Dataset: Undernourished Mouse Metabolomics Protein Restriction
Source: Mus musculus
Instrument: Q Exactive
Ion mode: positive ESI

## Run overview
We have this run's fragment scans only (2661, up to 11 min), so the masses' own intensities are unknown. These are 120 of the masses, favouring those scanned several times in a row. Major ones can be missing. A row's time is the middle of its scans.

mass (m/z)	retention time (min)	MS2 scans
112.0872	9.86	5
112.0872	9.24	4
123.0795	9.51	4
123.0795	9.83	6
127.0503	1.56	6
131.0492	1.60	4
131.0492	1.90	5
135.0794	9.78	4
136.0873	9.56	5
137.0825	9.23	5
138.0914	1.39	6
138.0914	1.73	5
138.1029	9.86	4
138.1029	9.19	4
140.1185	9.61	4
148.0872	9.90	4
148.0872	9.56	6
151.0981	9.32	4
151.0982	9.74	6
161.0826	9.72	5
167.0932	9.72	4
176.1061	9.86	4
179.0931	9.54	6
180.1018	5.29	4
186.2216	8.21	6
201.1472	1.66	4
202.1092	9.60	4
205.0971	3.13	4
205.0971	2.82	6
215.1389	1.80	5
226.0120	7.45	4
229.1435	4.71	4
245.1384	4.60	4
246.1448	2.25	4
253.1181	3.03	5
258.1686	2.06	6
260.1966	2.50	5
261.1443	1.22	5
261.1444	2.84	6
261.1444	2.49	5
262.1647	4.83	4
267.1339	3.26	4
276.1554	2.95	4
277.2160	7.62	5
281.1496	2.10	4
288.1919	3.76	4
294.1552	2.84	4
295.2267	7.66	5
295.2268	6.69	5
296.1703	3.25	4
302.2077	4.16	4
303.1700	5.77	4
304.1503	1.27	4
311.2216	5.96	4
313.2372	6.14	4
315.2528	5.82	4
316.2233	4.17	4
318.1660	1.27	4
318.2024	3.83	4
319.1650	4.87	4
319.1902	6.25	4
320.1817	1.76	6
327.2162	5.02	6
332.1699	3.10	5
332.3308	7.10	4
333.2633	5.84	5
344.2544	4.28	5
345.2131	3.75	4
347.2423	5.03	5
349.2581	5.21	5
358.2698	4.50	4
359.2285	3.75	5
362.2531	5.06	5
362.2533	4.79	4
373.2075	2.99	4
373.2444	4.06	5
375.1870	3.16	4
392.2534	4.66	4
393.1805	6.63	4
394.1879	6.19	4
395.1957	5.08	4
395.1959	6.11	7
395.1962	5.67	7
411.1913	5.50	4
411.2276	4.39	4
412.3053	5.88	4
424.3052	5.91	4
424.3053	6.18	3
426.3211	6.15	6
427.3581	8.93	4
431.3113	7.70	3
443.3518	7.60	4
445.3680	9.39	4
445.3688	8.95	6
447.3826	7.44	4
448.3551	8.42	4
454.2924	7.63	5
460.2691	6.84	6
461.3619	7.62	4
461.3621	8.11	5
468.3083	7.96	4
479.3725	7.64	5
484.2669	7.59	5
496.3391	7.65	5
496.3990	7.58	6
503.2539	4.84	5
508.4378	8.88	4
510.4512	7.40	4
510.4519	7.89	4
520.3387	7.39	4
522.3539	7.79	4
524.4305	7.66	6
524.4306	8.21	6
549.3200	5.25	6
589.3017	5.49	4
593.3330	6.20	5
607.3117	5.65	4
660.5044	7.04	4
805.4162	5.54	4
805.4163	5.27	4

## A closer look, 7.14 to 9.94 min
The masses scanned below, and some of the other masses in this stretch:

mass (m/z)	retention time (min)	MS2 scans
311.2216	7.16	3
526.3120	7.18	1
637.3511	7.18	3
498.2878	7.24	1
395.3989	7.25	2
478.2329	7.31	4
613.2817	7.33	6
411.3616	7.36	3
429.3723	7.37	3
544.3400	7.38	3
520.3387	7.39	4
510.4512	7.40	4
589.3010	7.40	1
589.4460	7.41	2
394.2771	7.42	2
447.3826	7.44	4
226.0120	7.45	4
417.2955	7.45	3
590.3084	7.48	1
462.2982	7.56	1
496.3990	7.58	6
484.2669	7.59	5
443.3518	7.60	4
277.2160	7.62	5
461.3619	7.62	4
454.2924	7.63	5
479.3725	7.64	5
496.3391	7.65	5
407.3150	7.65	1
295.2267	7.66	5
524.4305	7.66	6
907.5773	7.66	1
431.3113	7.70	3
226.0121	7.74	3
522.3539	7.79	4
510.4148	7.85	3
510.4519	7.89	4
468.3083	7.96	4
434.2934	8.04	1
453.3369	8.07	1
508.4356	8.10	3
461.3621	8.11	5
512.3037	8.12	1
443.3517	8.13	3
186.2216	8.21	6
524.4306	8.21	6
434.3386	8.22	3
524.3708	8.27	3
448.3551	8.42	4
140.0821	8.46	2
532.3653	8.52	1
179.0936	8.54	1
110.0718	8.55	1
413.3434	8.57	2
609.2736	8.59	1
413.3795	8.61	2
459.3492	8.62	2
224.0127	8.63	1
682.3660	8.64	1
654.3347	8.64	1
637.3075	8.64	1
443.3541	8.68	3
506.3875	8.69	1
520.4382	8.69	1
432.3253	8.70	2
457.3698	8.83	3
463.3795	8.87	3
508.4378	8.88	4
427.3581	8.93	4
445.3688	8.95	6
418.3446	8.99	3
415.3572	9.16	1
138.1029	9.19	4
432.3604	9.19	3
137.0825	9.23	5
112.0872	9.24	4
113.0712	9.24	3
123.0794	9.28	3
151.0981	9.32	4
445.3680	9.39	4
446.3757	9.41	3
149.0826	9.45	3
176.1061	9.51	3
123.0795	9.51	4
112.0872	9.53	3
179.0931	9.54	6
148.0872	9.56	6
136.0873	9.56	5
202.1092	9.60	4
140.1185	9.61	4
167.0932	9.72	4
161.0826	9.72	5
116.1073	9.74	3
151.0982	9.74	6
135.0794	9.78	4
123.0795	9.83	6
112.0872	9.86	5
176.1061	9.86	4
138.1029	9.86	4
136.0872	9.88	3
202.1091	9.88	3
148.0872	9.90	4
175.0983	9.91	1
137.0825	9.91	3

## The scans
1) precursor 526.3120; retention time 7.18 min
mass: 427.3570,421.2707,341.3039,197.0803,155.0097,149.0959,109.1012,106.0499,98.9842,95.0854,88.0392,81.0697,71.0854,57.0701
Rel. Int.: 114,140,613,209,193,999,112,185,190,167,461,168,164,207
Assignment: A weak lead: LPS 18:0, C24H48NO9P, [M+H]+.
Peaks:
  m/z 57.0701 C4H9+
  m/z 71.0854 C5H11+
  m/z 81.0697 C6H9+
  m/z 88.0392 C3H6NO2+
  m/z 95.0854 C7H11+
  m/z 98.9842 H4O4P+
  m/z 106.0499 C3H8NO3+
  m/z 109.1012 C8H13+
  m/z 149.0959 C10H13O+
  m/z 155.0097 C3H8O5P+
  m/z 197.0803 C10H13O4+
  m/z 341.3039 C21H41O3+
  m/z 421.2707 C21H42O6P+

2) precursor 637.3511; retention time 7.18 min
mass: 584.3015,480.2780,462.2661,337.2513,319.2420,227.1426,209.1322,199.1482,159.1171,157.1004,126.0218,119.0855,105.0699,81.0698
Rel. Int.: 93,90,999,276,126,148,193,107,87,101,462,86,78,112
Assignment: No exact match. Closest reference: Taurocholic acid, CC(CCC(=O)NCCS(=O)(=O)O)C1CCC2C3C(O)CC4CC(O)CCC4(C)C3CC(O)C12C ([M+NH4]+ 533.3255), shifted by +104.0262 (+C7H4O). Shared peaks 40, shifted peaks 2. That gives C33H49NO8S ([M+NH4]+). The scaffold is a hypothesis.
Peaks:
  m/z 81.0698 C6H9+
  m/z 105.0699 C8H9+
  m/z 119.0855 C9H11+
  m/z 126.0218 C2H8NO3S+
  m/z 157.1004 C12H13+
  m/z 159.1171 C12H15+
  m/z 199.1482 C15H19+
  m/z 227.1426 C16H19O+
  m/z 462.2661 C26H40NO4S+
  m/z 480.2780 C26H42NO5S+
  m/z 584.3015 C33H46NO6S+ (loss of 2 H2O + NH3)

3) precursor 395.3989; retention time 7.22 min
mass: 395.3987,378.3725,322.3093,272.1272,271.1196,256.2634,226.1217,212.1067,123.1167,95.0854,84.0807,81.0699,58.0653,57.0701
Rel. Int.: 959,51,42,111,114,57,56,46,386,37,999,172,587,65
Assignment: [M+H]+ of C25H50N2O; probably N-(2,2,6,6-tetramethylpiperidin-4-yl)hexadecanamide, CCCCCCCCCCCCCCCC(=O)NC1CC(C)(C)NC(C)(C)C1 or a near isomer. Class: Fatty Acyls.
Peaks:
  m/z 57.0701 C4H9+
  m/z 58.0653 C3H8N+
  m/z 81.0699 C6H9+
  m/z 84.0807 C5H10N+
  m/z 123.1167 C9H15+
  m/z 256.2634 C16H34NO+
  m/z 322.3093 C21H40NO+ (loss of C4H11N)
  m/z 378.3725 C25H48NO+ (loss of NH3)
  m/z 395.3987 precursor

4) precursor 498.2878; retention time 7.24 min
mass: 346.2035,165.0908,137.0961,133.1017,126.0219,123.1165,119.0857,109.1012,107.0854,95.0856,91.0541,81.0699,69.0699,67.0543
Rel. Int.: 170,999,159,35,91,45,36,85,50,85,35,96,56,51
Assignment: Ion C26H44NO6S+, likely [M+H]+ of C26H43NO6S; structure open. Class: Prenol lipids.
Candidates for C26H43NO6S [M+H]+, with the chance of each:
  16% Cc1c(C)c2c(c(C)c1O)CCC(C)(CCCC(C)CCCC(C)C(=O)NCCS(=O)(=O)O)O2 (in silico)
  84% other
Peaks:
  m/z 67.0543 C5H7+
  m/z 69.0699 C5H9+
  m/z 81.0699 C6H9+
  m/z 95.0856 C7H11+
  m/z 107.0854 C8H11+
  m/z 109.1012 C8H13+
  m/z 123.1165 C9H15+
  m/z 126.0219 C2H8NO3S+
  m/z 137.0961 C9H13O+
  m/z 165.0908 C10H13O2+
  m/z 346.2035 C17H32NO4S+

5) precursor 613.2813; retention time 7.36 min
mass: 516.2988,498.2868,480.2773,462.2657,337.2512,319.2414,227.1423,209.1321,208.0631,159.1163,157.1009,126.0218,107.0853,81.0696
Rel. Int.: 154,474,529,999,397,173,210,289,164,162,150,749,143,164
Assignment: Tentatively 3-Sulfocholyltaurine, CC(CCC(=O)NCCS(=O)(=O)O)C1CCC2C3C(O)CC4CC(OS(=O)(=O)O)CCC4(C)C3CC(O)C12C or a related isomer (C26H45NO10S2, [M+NH4]+). Class: Steroids and steroid derivatives.
Candidates for C26H45NO10S2 [M+NH4]+, with the chance of each:
  26% 3-Sulfocholyltaurine, CC(CCC(=O)NCCS(=O)(=O)O)C1CCC2C3C(O)CC4CC(OS(=O)(=O)O)CCC4(C)C3CC(O)C12C
  16% CC(CCC(=O)NCCS(=O)(=O)O)C1CCC2C3C(OS(=O)(=O)O)CC4CC(O)CCC4(C)C3CC(O)C12C
  58% other
Peaks:
  m/z 81.0696 C6H9+
  m/z 107.0853 C8H11+
  m/z 126.0218 C2H8NO3S+
  m/z 157.1009 C12H13+
  m/z 159.1163 C12H15+
  m/z 208.0631 C7H14NO4S+
  m/z 227.1423 C16H19O+
  m/z 516.2988 C26H46NO7S+ (loss of H3NO3S)

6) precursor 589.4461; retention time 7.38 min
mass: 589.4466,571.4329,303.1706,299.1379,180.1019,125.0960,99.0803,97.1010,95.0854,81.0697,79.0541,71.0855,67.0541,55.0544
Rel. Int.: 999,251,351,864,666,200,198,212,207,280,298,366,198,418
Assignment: The ion is C36H61O6+. A better scan would help confirm this.
Peaks:
  m/z 55.0544 C4H7+
  m/z 67.0541 C5H7+
  m/z 71.0855 C5H11+
  m/z 79.0541 C6H7+
  m/z 81.0697 C6H9+
  m/z 95.0854 C7H11+
  m/z 97.1010 C7H13+
  m/z 99.0803 C6H11O+
  m/z 125.0960 C8H13O+
  m/z 571.4329 C36H59O5+ (loss of H2O)
  m/z 589.4466 precursor

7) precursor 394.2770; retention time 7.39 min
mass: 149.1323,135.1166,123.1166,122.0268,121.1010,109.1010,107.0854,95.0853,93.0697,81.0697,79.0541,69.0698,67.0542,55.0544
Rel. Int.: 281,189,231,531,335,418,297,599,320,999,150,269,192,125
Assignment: Tentatively S-geranylgeranyl-cysteine, CC(C)=CCCC(C)=CCCC(C)=CCCC(C)=CCSCC(N)C(=O)O (C23H39NO2S, [M+H]+). Class: Prenol lipids.
Candidates for C23H39NO2S [M+H]+, with the chance of each:
  59% S-geranylgeranyl-cysteine, CC(C)=CCCC(C)=CCCC(C)=CCCC(C)=CCSCC(N)C(=O)O
  6% CC(C)=CCCC(C)=CCC(C=C(C)CCC=C(C)C)SCC(N)C(=O)O
  5% CC(C)=CCCC(C)=CCCC(C)=CCCC(C)=CCNC(CS)C(=O)O
  3% CC(C)=CCCC(C)=CCCC(C)=CCCC(C)=CCOC(=O)C(N)CS
  27% other
Peaks:
  m/z 55.0544 C4H7+
  m/z 67.0542 C5H7+
  m/z 69.0698 C5H9+
  m/z 79.0541 C6H7+
  m/z 81.0697 C6H9+
  m/z 93.0697 C7H9+
  m/z 95.0853 C7H11+
  m/z 107.0854 C8H11+
  m/z 109.1010 C8H13+
  m/z 121.1010 C9H13+
  m/z 122.0268 C3H8NO2S+
  m/z 123.1166 C9H15+
  m/z 135.1166 C10H15+
  m/z 149.1323 C11H17+

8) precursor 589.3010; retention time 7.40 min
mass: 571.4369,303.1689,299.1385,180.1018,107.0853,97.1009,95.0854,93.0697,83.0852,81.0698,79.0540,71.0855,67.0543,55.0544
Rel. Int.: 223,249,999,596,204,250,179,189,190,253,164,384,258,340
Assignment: Ion C33H41N4O6+, likely [M+H]+ of C33H40N4O6; structure open. Class: Tetrapyrroles and derivatives.
Peaks:
  m/z 55.0544 C4H7+
  m/z 67.0543 C5H7+
  m/z 71.0855 C5H11+
  m/z 79.0540 C6H7+
  m/z 81.0698 C6H9+
  m/z 83.0852 C6H11+
  m/z 93.0697 C7H9+
  m/z 95.0854 C7H11+
  m/z 97.1009 C7H13+
  m/z 107.0853 C8H11+
  m/z 180.1018 C10H14NO2+
  m/z 299.1385 C17H19N2O3+
  m/z 303.1689 C17H23N2O3+

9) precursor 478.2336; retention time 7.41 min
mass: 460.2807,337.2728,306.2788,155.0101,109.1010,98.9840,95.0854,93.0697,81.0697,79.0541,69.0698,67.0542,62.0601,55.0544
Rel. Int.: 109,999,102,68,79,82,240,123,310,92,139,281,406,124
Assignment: By mass alone: 109.1010 C8H13+, 95.0854 C7H11+, 93.0697 C7H9+, 81.0697 C6H9+, 79.0541 C6H7+, 69.0698 C5H9+, 67.0542 C5H7+, 62.0601 C2H8NO+, 55.0544 C4H7+. No confident formula. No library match.

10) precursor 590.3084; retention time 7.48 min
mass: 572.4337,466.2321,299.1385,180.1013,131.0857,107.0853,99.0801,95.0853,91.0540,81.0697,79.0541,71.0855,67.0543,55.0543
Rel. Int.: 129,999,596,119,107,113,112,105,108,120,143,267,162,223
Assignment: Tentative composition C28H49NO10P+. This ion alone may not settle the call.
Peaks:
  m/z 55.0543 C4H7+
  m/z 67.0543 C5H7+
  m/z 71.0855 C5H11+
  m/z 79.0541 C6H7+
  m/z 81.0697 C6H9+
  m/z 91.0540 C7H7+
  m/z 95.0853 C7H11+
  m/z 99.0801 C6H11O+
  m/z 107.0853 C8H11+
  m/z 131.0857 C10H11+
  m/z 180.1013 C10H14NO2+

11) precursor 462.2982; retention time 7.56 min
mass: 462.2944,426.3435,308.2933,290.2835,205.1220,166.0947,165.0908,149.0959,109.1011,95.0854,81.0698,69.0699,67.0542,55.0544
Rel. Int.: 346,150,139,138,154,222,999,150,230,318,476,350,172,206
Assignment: Tentative composition C23H45NO6P+. This ion alone may not settle the call.
Peaks:
  m/z 55.0544 C4H7+
  m/z 67.0542 C5H7+
  m/z 69.0699 C5H9+
  m/z 81.0698 C6H9+
  m/z 95.0854 C7H11+
  m/z 109.1011 C8H13+
  m/z 149.0959 C10H13O+
  m/z 165.0908 C10H13O2+
  m/z 205.1220 C13H17O2+
  m/z 290.2835 C20H36N+
  m/z 308.2933 C20H38NO+
  m/z 462.2944 precursor

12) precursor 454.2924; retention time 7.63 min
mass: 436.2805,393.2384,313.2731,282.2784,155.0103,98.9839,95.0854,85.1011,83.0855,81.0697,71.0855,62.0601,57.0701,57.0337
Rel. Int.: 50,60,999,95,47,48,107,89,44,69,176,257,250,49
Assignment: [M+H]+ of LPE 16:0, C21H44NO7P (rule-based lipid annotation).
Peaks:
  m/z 57.0337 C3H5O+
  m/z 57.0701 C4H9+
  m/z 62.0601 C2H8NO+
  m/z 71.0855 C5H11+
  m/z 81.0697 C6H9+
  m/z 83.0855 C6H11+
  m/z 85.1011 C6H13+
  m/z 95.0854 C7H11+
  m/z 98.9839 H4O4P+
  m/z 155.0103 C3H8O5P+
  m/z 282.2784 C18H36NO+
  m/z 313.2731 C19H37O3+
  m/z 393.2384 C19H38O6P+ (loss of C2H7NO)
  m/z 436.2805 C21H43NO6P+ (loss of H2O)

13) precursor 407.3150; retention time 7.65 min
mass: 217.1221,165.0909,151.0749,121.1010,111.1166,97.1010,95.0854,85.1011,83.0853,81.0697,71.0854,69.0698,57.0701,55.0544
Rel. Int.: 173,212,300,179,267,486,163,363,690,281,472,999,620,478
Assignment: Tentative composition C25H43O4+.
Peaks:
  m/z 55.0544 C4H7+
  m/z 57.0701 C4H9+
  m/z 69.0698 C5H9+
  m/z 71.0854 C5H11+
  m/z 81.0697 C6H9+
  m/z 83.0853 C6H11+
  m/z 85.1011 C6H13+
  m/z 95.0854 C7H11+
  m/z 97.1010 C7H13+
  m/z 111.1166 C8H15+
  m/z 121.1010 C9H13+
  m/z 151.0749 C9H11O2+
  m/z 165.0909 C10H13O2+
  m/z 217.1221 C14H17O2+

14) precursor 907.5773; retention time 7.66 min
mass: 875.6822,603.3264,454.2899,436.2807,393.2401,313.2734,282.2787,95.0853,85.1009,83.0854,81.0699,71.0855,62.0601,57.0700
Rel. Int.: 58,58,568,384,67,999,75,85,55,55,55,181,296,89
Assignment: Comes out with scan 12, and together they fit one molecule, C21H44NO7P, as [M+H]+ there and [2M+H]+ here. So this ion is probably C42H89N2O14P2+.
Peaks:
  m/z 57.0700 C4H9+
  m/z 62.0601 C2H8NO+
  m/z 71.0855 C5H11+
  m/z 81.0699 C6H9+
  m/z 83.0854 C6H11+
  m/z 85.1009 C6H13+
  m/z 95.0853 C7H11+
  m/z 282.2787 C18H36NO+
  m/z 313.2734 C19H37O3+
  m/z 393.2401 C19H38O6P+
  m/z 436.2807 C21H43NO6P+

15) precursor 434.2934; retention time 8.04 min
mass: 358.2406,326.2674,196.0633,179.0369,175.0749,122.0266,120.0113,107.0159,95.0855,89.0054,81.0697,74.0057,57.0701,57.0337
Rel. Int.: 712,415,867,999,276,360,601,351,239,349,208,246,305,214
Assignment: Ion C22H44NO5S+, likely [M+H]+ of C22H43NO5S; structure open.
Candidates for C22H43NO5S [M+H]+, with the chance of each:
  50% CCCCCCCCCCCCCCCC(=O)NC(CSCC(O)CO)C(=O)O
  9% CCCCCCCCCCCCCCCC(=O)NC(CSC(CO)CO)C(=O)O
  41% other
Peaks:
  m/z 57.0337 C3H5O+
  m/z 57.0701 C4H9+
  m/z 74.0057 C2H4NS+
  m/z 81.0697 C6H9+
  m/z 89.0054 C3H5OS+
  m/z 95.0855 C7H11+
  m/z 107.0159 C3H7O2S+
  m/z 120.0113 C3H6NO2S+
  m/z 122.0266 C3H8NO2S+
  m/z 175.0749 C11H11O2+
  m/z 179.0369 C6H11O4S+
  m/z 196.0633 C6H14NO4S+
  m/z 326.2674 C19H36NO3+
  m/z 358.2406 C19H36NO3S+ (loss of C3H8O2)

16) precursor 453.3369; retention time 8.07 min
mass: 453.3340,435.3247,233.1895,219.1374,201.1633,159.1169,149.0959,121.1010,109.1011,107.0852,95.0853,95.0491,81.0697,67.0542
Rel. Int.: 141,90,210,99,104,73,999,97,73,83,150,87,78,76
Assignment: The ion is C30H45O3+.
Peaks:
  m/z 67.0542 C5H7+
  m/z 81.0697 C6H9+
  m/z 95.0491 C6H7O+
  m/z 95.0853 C7H11+
  m/z 107.0852 C8H11+
  m/z 109.1011 C8H13+
  m/z 121.1010 C9H13+
  m/z 149.0959 C10H13O+
  m/z 159.1169 C12H15+
  m/z 201.1633 C15H21+
  m/z 219.1374 C14H19O2+
  m/z 233.1895 C16H25O+
  m/z 435.3247 C30H43O2+ (loss of H2O)
  m/z 453.3340 precursor

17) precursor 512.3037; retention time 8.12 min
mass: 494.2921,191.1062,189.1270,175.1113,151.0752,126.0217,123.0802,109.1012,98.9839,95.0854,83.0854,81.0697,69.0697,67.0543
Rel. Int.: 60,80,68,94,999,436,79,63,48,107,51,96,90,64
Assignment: Ion C27H46NO6S+, likely [M+H]+ of C27H45NO6S; structure open.
Candidates for C27H45NO6S [M+H]+, with the chance of each:
  15% Cc1c(O)cc2c(c1C)OC(C)(CCCC(C)CCCC(C)CCC(=O)NCCS(=O)(=O)O)CC2 (in silico)
  85% other
Peaks:
  m/z 67.0543 C5H7+
  m/z 69.0697 C5H9+
  m/z 81.0697 C6H9+
  m/z 83.0854 C6H11+
  m/z 95.0854 C7H11+
  m/z 109.1012 C8H13+
  m/z 123.0802 C8H11O+
  m/z 126.0217 C2H8NO3S+
  m/z 151.0752 C9H11O2+
  m/z 175.1113 C12H15O+
  m/z 189.1270 C13H17O+
  m/z 191.1062 C12H15O2+
  m/z 494.2921 C27H44NO5S+ (loss of H2O)

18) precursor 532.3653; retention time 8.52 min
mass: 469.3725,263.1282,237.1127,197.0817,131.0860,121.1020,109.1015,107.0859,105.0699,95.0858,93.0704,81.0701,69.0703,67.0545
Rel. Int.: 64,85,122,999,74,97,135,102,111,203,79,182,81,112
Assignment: Ion C31H50NO6+, likely [M+NH4]+ of C31H46O6; structure open.

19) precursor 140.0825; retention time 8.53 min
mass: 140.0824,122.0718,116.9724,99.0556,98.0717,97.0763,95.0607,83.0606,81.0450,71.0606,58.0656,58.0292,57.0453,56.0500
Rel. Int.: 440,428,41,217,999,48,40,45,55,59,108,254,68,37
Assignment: Ion C6H10N3O+, likely [M+H]+ of C6H9N3O; structure open.
Peaks:
  m/z 57.0453 C2H5N2+ (loss of C4H5NO)
  m/z 58.0292 C2H4NO+ (loss of C4H6N2)
  m/z 58.0656 C3H8N+ (loss of C3H2N2O)
  m/z 71.0606 C3H7N2+ (loss of C3H3NO)
  m/z 81.0450 C4H5N2+ (loss of C2H5NO)
  m/z 83.0606 C4H7N2+ (loss of C2H3NO)
  m/z 97.0763 C5H9N2+ (loss of HNCO)
  m/z 98.0717 C4H8N3+ (loss of C2H2O)
  m/z 99.0556 C4H7N2O+ (loss of C2H3N)
  m/z 122.0718 C6H8N3+ (loss of H2O)
  m/z 140.0824 precursor

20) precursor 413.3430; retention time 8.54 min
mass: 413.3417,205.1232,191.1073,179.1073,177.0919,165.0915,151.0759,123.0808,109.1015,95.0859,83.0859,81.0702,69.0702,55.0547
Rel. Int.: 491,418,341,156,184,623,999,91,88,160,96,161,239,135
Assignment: Tentatively CC(C)=CCCC(C)CCCC(C)=CCCC1(C)CCc2cc(O)c(C)c(C)c2O1 or a related isomer (C28H44O2, [M+H]+).
Candidates for C28H44O2 [M+H]+, with the chance of each:
  37% CC(C)=CCCC(C)CCCC(C)=CCCC1(C)CCc2cc(O)c(C)c(C)c2O1
  20% CC(=CCCC1(C)CCc2c(C)c(O)cc(C)c2O1)CCC=C(C)CCCC(C)C
  3% C=CC(C(C)CCC=C(C)CCCC(C)C)C1(C)CCc2c(C)c(O)cc(C)c2O1
  40% other
Peaks:
  m/z 55.0547 C4H7+
  m/z 69.0702 C5H9+
  m/z 81.0702 C6H9+
  m/z 83.0859 C6H11+
  m/z 95.0859 C7H11+
  m/z 109.1015 C8H13+
  m/z 123.0808 C8H11O+
  m/z 151.0759 C9H11O2+
  m/z 165.0915 C10H13O2+
  m/z 179.1073 C11H15O2+
  m/z 191.1073 C12H15O2+
  m/z 413.3417 precursor

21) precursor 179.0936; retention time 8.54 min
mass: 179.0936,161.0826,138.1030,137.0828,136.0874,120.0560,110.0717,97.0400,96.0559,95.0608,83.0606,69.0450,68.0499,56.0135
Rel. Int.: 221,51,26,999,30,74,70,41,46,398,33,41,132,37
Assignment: Ion C8H11N4O+, likely [M+H]+ of C8H10N4O; structure open.
Peaks:
  m/z 68.0499 C4H6N+
  m/z 69.0450 C3H5N2+
  m/z 95.0608 C5H7N2+ (loss of C3H4N2O)
  m/z 96.0559 C4H6N3+ (loss of C4H5NO)
  m/z 97.0400 C4H5N2O+ (loss of C4H6N2)
  m/z 110.0717 C5H8N3+ (loss of C3H3NO)
  m/z 120.0560 C6H6N3+ (loss of C2H5NO)
  m/z 137.0828 C6H9N4+ (loss of C2H2O)
  m/z 161.0826 C8H9N4+ (loss of H2O)
  m/z 179.0936 precursor

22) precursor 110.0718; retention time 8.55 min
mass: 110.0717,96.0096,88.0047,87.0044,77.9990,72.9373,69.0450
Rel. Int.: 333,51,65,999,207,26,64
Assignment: Ion C5H8N3+, likely [M+H]+ of C5H7N3; structure open. Some main peaks are unassigned, so the spectrum may be mixed.

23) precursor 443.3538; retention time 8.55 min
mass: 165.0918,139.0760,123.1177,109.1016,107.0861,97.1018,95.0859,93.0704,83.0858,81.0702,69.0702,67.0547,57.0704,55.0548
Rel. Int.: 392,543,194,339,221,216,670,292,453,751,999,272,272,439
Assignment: Level 3: related to FA 22:1, with +C7H4O (+104.0262 Da). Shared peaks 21, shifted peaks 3. Likely C29H46O3, observed as [M+H]+. Treat the relationship as a lead only.
Peaks:
  m/z 55.0548 C4H7+
  m/z 57.0704 C4H9+
  m/z 67.0547 C5H7+
  m/z 69.0702 C5H9+
  m/z 81.0702 C6H9+
  m/z 83.0858 C6H11+
  m/z 93.0704 C7H9+
  m/z 95.0859 C7H11+
  m/z 97.1018 C7H13+
  m/z 107.0861 C8H11+
  m/z 109.1016 C8H13+

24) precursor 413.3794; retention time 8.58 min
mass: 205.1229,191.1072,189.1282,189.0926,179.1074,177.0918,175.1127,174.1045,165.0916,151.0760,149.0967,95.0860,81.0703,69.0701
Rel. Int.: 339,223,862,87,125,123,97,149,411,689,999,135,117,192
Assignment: Tentatively alpha-Tocopherol, Cc1c(C)c2c(c(C)c1O)CCC(C)(CCCC(C)CCCC(C)CCCC(C)C)O2 or a related isomer (C29H50O2, [M+H-H2O]+).

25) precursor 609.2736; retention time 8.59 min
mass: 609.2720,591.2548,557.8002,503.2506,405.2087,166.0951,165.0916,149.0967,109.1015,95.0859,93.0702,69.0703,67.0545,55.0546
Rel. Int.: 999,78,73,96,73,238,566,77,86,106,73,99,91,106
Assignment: C30H35F2N8O4+ fits the precursor's mass; [M+H]+ of C30H34F2N8O4. Structure not assigned.
Peaks:
  m/z 55.0546 C4H7+
  m/z 67.0545 C5H7+
  m/z 69.0703 C5H9+
  m/z 95.0859 C7H11+
  m/z 109.1015 C8H13+
  m/z 609.2720 precursor

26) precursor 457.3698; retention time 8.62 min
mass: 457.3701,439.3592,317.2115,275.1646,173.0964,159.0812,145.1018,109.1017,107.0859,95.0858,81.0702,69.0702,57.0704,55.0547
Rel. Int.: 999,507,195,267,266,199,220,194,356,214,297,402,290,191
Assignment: Precursor loses H2O to 439.3592. By mass alone: 107.0859 C8H11+, 95.0858 C7H11+, 81.0702 C6H9+, 69.0702 C5H9+, 57.0704 C4H9+, 55.0547 C4H7+. Formula candidates: C27H53O3S+, score 0.18. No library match.

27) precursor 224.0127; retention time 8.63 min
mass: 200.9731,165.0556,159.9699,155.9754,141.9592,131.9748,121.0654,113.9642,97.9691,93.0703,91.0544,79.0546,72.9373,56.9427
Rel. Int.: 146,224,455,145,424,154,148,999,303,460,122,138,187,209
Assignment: Likely inorganic or metal-containing ion.

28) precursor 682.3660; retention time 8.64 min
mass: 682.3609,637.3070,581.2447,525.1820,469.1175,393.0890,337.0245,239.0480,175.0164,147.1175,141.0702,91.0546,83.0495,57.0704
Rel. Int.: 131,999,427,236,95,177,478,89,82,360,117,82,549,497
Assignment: Precursor loses C2H7N to 637.3070. By mass alone: 141.0702 C11H9+, 91.0546 C7H7+, 83.0495 C5H7O+, 57.0704 C4H9+. No confident formula. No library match.

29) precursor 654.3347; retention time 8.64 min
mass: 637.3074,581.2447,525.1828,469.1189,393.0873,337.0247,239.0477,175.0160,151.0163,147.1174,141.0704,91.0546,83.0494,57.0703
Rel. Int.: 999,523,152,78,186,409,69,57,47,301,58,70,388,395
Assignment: Tentative composition C33H54NO8P2+.
Peaks:
  m/z 57.0703 C4H9+
  m/z 83.0494 C5H7O+
  m/z 91.0546 C7H7+
  m/z 141.0704 C11H9+
  m/z 147.1174 C11H15+
  m/z 175.0160 C6H8O4P+
  m/z 337.0247 C18H10O5P+
  m/z 393.0873 C15H23O8P2+

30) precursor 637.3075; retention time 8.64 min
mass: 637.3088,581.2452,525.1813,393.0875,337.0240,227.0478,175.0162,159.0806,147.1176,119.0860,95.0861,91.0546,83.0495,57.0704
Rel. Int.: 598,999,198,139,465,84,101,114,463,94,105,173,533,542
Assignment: Precursor loses C4H8 to 581.2452. By mass alone: 91.0546 C7H7+, 83.0495 C5H7O+, 57.0704 C4H9+. Commonly read as 91.0546 (benzyl or tropylium), though other structures fit. No confident formula. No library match.

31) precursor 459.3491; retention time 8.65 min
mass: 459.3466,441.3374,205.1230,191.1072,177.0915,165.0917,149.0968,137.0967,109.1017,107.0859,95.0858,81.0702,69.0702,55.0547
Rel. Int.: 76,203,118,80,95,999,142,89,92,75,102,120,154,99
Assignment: Ion C29H47O4+, likely [M+H]+ of C29H46O4; structure open. Class: Prenol lipids.
Candidates for C29H46O4 [M+H]+, with the chance of each:
  14% CC(=CCCC(C)CCCC(C)CCCC1(C)CCc2c(C)c(O)c(C)c(C)c2O1)C(=O)O (in silico)
  10% Cc1c(C)c2c(c(C=O)c1O)CCC(C)(C(=O)CCC(C)CCCC(C)CCCC(C)C)O2
  76% other
Peaks:
  m/z 55.0547 C4H7+
  m/z 69.0702 C5H9+
  m/z 81.0702 C6H9+
  m/z 95.0858 C7H11+
  m/z 107.0859 C8H11+
  m/z 109.1017 C8H13+
  m/z 137.0967 C9H13O+
  m/z 149.0968 C10H13O+
  m/z 165.0917 C10H13O2+
  m/z 177.0915 C11H13O2+
  m/z 191.1072 C12H15O2+
  m/z 205.1230 C13H17O2+
  m/z 441.3374 C29H45O3+ (loss of H2O)
  m/z 459.3466 precursor

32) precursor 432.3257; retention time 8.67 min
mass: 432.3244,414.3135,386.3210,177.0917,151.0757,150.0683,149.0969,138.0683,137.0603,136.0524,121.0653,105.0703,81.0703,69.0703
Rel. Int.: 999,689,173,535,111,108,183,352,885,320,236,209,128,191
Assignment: Precursor loses CH2O2 to 386.3210. By mass alone: 151.0757 C9H11O2+, 105.0703 C8H9+, 81.0703 C6H9+, 69.0703 C5H9+. No confident formula. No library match.

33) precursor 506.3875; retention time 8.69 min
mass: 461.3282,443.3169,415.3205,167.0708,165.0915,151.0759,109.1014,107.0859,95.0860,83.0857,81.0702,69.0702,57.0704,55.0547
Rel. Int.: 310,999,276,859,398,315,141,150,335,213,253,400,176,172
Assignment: Precursor loses C2H7N to 461.3282. By mass alone: 109.1014 C8H13+, 107.0859 C8H11+, 95.0860 C7H11+, 83.0857 C6H11+, 81.0702 C6H9+, 69.0702 C5H9+, 57.0704 C4H9+, 55.0547 C4H7+. No confident formula. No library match.

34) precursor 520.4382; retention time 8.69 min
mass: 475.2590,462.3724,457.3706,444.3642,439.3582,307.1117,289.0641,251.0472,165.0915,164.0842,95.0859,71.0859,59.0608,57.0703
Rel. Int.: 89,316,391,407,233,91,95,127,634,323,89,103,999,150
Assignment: The ion is C32H58NO4+. A better scan would help confirm this.

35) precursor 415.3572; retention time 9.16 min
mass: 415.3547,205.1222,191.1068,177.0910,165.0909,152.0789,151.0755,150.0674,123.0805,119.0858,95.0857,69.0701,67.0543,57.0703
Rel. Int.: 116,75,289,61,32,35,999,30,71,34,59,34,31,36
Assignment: Tentative composition C28H47O2+.
Peaks:
  m/z 95.0857 C7H11+
  m/z 123.0805 C8H11O+
  m/z 151.0755 C9H11O2+
  m/z 177.0910 C11H13O2+
  m/z 191.1068 C12H15O2+
  m/z 205.1222 C13H17O2+
  m/z 415.3547 precursor

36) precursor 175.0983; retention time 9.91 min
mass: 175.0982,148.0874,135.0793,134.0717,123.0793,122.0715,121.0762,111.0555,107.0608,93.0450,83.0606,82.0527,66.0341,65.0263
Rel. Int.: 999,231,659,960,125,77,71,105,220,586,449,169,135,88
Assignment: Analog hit: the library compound | CCc1noc(C2CN=CNC2)n1 | [M+H-H2O]+ | delta +12.0000 | +C. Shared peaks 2, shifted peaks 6. Ion formula C9H11N4+. The scaffold is a hypothesis.
Peaks:
  m/z 66.0341 C4H4N+
  m/z 93.0450 C5H5N2+ (loss of C4H6N2)
  m/z 107.0608 C6H7N2+ (loss of C3H4N2)
  m/z 121.0762 C7H9N2+ (loss of C2H2N2)
  m/z 122.0715 C6H8N3+ (loss of C3H3N)
  m/z 123.0793 C6H9N3+•
  m/z 134.0717 C7H8N3+ (loss of C2H3N)
  m/z 135.0793 C7H9N3+•
  m/z 148.0874 C8H10N3+ (loss of HCN)
  m/z 175.0982 precursor

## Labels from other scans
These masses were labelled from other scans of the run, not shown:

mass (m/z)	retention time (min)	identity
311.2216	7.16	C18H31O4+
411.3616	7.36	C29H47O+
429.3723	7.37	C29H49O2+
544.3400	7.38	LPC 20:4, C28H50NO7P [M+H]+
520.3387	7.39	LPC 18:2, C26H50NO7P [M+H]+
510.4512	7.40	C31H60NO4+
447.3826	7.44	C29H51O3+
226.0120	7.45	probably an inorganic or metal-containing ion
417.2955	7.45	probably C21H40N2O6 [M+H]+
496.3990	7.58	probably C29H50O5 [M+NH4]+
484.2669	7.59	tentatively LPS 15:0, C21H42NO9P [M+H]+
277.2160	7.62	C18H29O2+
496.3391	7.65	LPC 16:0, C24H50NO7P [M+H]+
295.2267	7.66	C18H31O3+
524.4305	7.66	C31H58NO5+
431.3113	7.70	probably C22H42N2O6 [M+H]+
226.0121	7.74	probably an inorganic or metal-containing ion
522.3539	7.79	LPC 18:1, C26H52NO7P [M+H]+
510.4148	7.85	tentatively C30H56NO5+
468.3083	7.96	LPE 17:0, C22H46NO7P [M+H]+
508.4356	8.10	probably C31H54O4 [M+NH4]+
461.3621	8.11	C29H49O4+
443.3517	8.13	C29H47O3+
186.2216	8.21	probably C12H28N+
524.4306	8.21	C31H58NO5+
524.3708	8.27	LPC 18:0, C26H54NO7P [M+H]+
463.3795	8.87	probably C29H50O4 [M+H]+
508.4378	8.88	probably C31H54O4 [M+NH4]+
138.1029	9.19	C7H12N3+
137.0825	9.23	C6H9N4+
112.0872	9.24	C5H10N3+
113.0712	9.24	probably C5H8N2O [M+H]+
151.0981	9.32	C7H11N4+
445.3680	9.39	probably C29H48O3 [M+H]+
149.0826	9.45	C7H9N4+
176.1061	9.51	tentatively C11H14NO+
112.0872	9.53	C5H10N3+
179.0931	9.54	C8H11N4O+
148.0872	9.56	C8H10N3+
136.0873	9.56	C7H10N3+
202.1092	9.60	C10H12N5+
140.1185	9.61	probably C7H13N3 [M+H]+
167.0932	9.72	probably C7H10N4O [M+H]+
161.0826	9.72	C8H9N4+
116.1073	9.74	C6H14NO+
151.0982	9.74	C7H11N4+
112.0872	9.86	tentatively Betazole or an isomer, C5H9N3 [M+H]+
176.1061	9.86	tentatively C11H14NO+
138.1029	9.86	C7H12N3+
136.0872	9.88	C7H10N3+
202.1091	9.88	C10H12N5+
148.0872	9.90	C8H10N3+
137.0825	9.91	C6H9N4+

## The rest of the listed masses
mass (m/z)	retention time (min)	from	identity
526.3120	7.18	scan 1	tentatively LPS 18:0, C24H48NO9P [M+H]+
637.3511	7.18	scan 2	probably C33H49NO8S [M+NH4]+
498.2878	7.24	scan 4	probably C26H43NO6S [M+H]+
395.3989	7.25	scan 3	likely N-(2,2,6,6-tetramethylpiperidin-4-yl)hexadecanamide or an isomer, C25H50N2O [M+H]+, usually a lab contaminant
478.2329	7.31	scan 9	unknown
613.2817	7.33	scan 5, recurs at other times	tentatively 3-Sulfocholyltaurine or an isomer, C26H45NO10S2 [M+NH4]+ (perhaps background, or a peak's tail)
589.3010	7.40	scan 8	probably C33H40N4O6 [M+H]+
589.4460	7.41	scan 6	probably C36H61O6+
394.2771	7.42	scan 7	tentatively S-geranylgeranyl-cysteine, C23H39NO2S [M+H]+
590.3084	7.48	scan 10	tentatively C28H49NO10P+
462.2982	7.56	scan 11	tentatively C23H45NO6P+
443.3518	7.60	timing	probably [M+H-2H2O]+ of the molecule that gives 496.3990 (C29H50O5)
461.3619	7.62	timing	probably [M+H-H2O]+ of the molecule that gives 496.3990 (C29H50O5)
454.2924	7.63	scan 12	LPE 16:0, C21H44NO7P [M+H]+
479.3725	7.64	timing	probably [M+H]+ of the molecule that gives 496.3990 (C29H50O5)
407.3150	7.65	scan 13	tentatively C25H43O4+
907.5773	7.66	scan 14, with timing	probably [2M+H]+ of the molecule that gives 454.2924 (LPE 16:0)
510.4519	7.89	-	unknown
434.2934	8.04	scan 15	probably C22H43NO5S [M+H]+
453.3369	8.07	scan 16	C30H45O3+
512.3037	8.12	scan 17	probably C27H45NO6S [M+H]+
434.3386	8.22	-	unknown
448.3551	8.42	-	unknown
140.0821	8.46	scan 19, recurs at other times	probably C6H9N3O [M+H]+ (perhaps background, or a peak's tail)
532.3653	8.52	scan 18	probably C31H46O6 [M+NH4]+
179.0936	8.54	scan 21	probably C8H10N4O [M+H]+
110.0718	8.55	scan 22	probably C5H7N3 [M+H]+ (the spectrum may be mixed)
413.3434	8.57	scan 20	tentatively CC(C)=CCCC(C)CCCC(C)=CCCC1(C)CCc2cc(O)c(C)c(C)c2O1 or an isomer, C28H44O2 [M+H]+
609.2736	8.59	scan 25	probably C30H34F2N8O4 [M+H]+
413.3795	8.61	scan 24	tentatively alpha-Tocopherol or an isomer, C29H50O2 [M+H-H2O]+
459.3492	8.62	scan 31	probably C29H46O4 [M+H]+
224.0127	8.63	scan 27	probably an inorganic or metal-containing ion
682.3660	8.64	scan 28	unknown
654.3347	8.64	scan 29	tentatively C33H54NO8P2+
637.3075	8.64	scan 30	unknown
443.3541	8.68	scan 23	probably C29H46O3 [M+H]+
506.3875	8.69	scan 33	unknown
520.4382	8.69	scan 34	probably C32H58NO4+
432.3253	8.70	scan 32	unknown
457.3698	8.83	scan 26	unknown
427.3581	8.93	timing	probably [M+H-2H2O]+ of the molecule that gives 463.3795 (C29H50O4)
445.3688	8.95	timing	probably [M+H-H2O]+ of the molecule that gives 463.3795 (C29H50O4)
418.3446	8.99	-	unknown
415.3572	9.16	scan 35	tentatively C28H47O2+
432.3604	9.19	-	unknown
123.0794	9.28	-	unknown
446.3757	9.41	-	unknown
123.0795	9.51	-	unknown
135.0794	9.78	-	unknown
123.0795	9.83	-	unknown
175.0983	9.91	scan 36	C9H11N4+

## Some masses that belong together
- At 7.58 min, 4 masses probably come from one molecule, C29H50O5: 496.3990 [M+NH4]+, 479.3725 [M+H]+, 461.3619 [M+H-H2O]+ and 443.3518 [M+H-2H2O]+.
- At 7.63 min, 2 masses probably come from one molecule, LPE 16:0 (C21H44NO7P): 454.2924 [M+H]+ and 907.5773 [2M+H]+.
- At 8.87 min, 3 masses probably come from one molecule, C29H50O4: 463.3795 [M+H]+, 445.3688 [M+H-H2O]+ and 427.3581 [M+H-2H2O]+.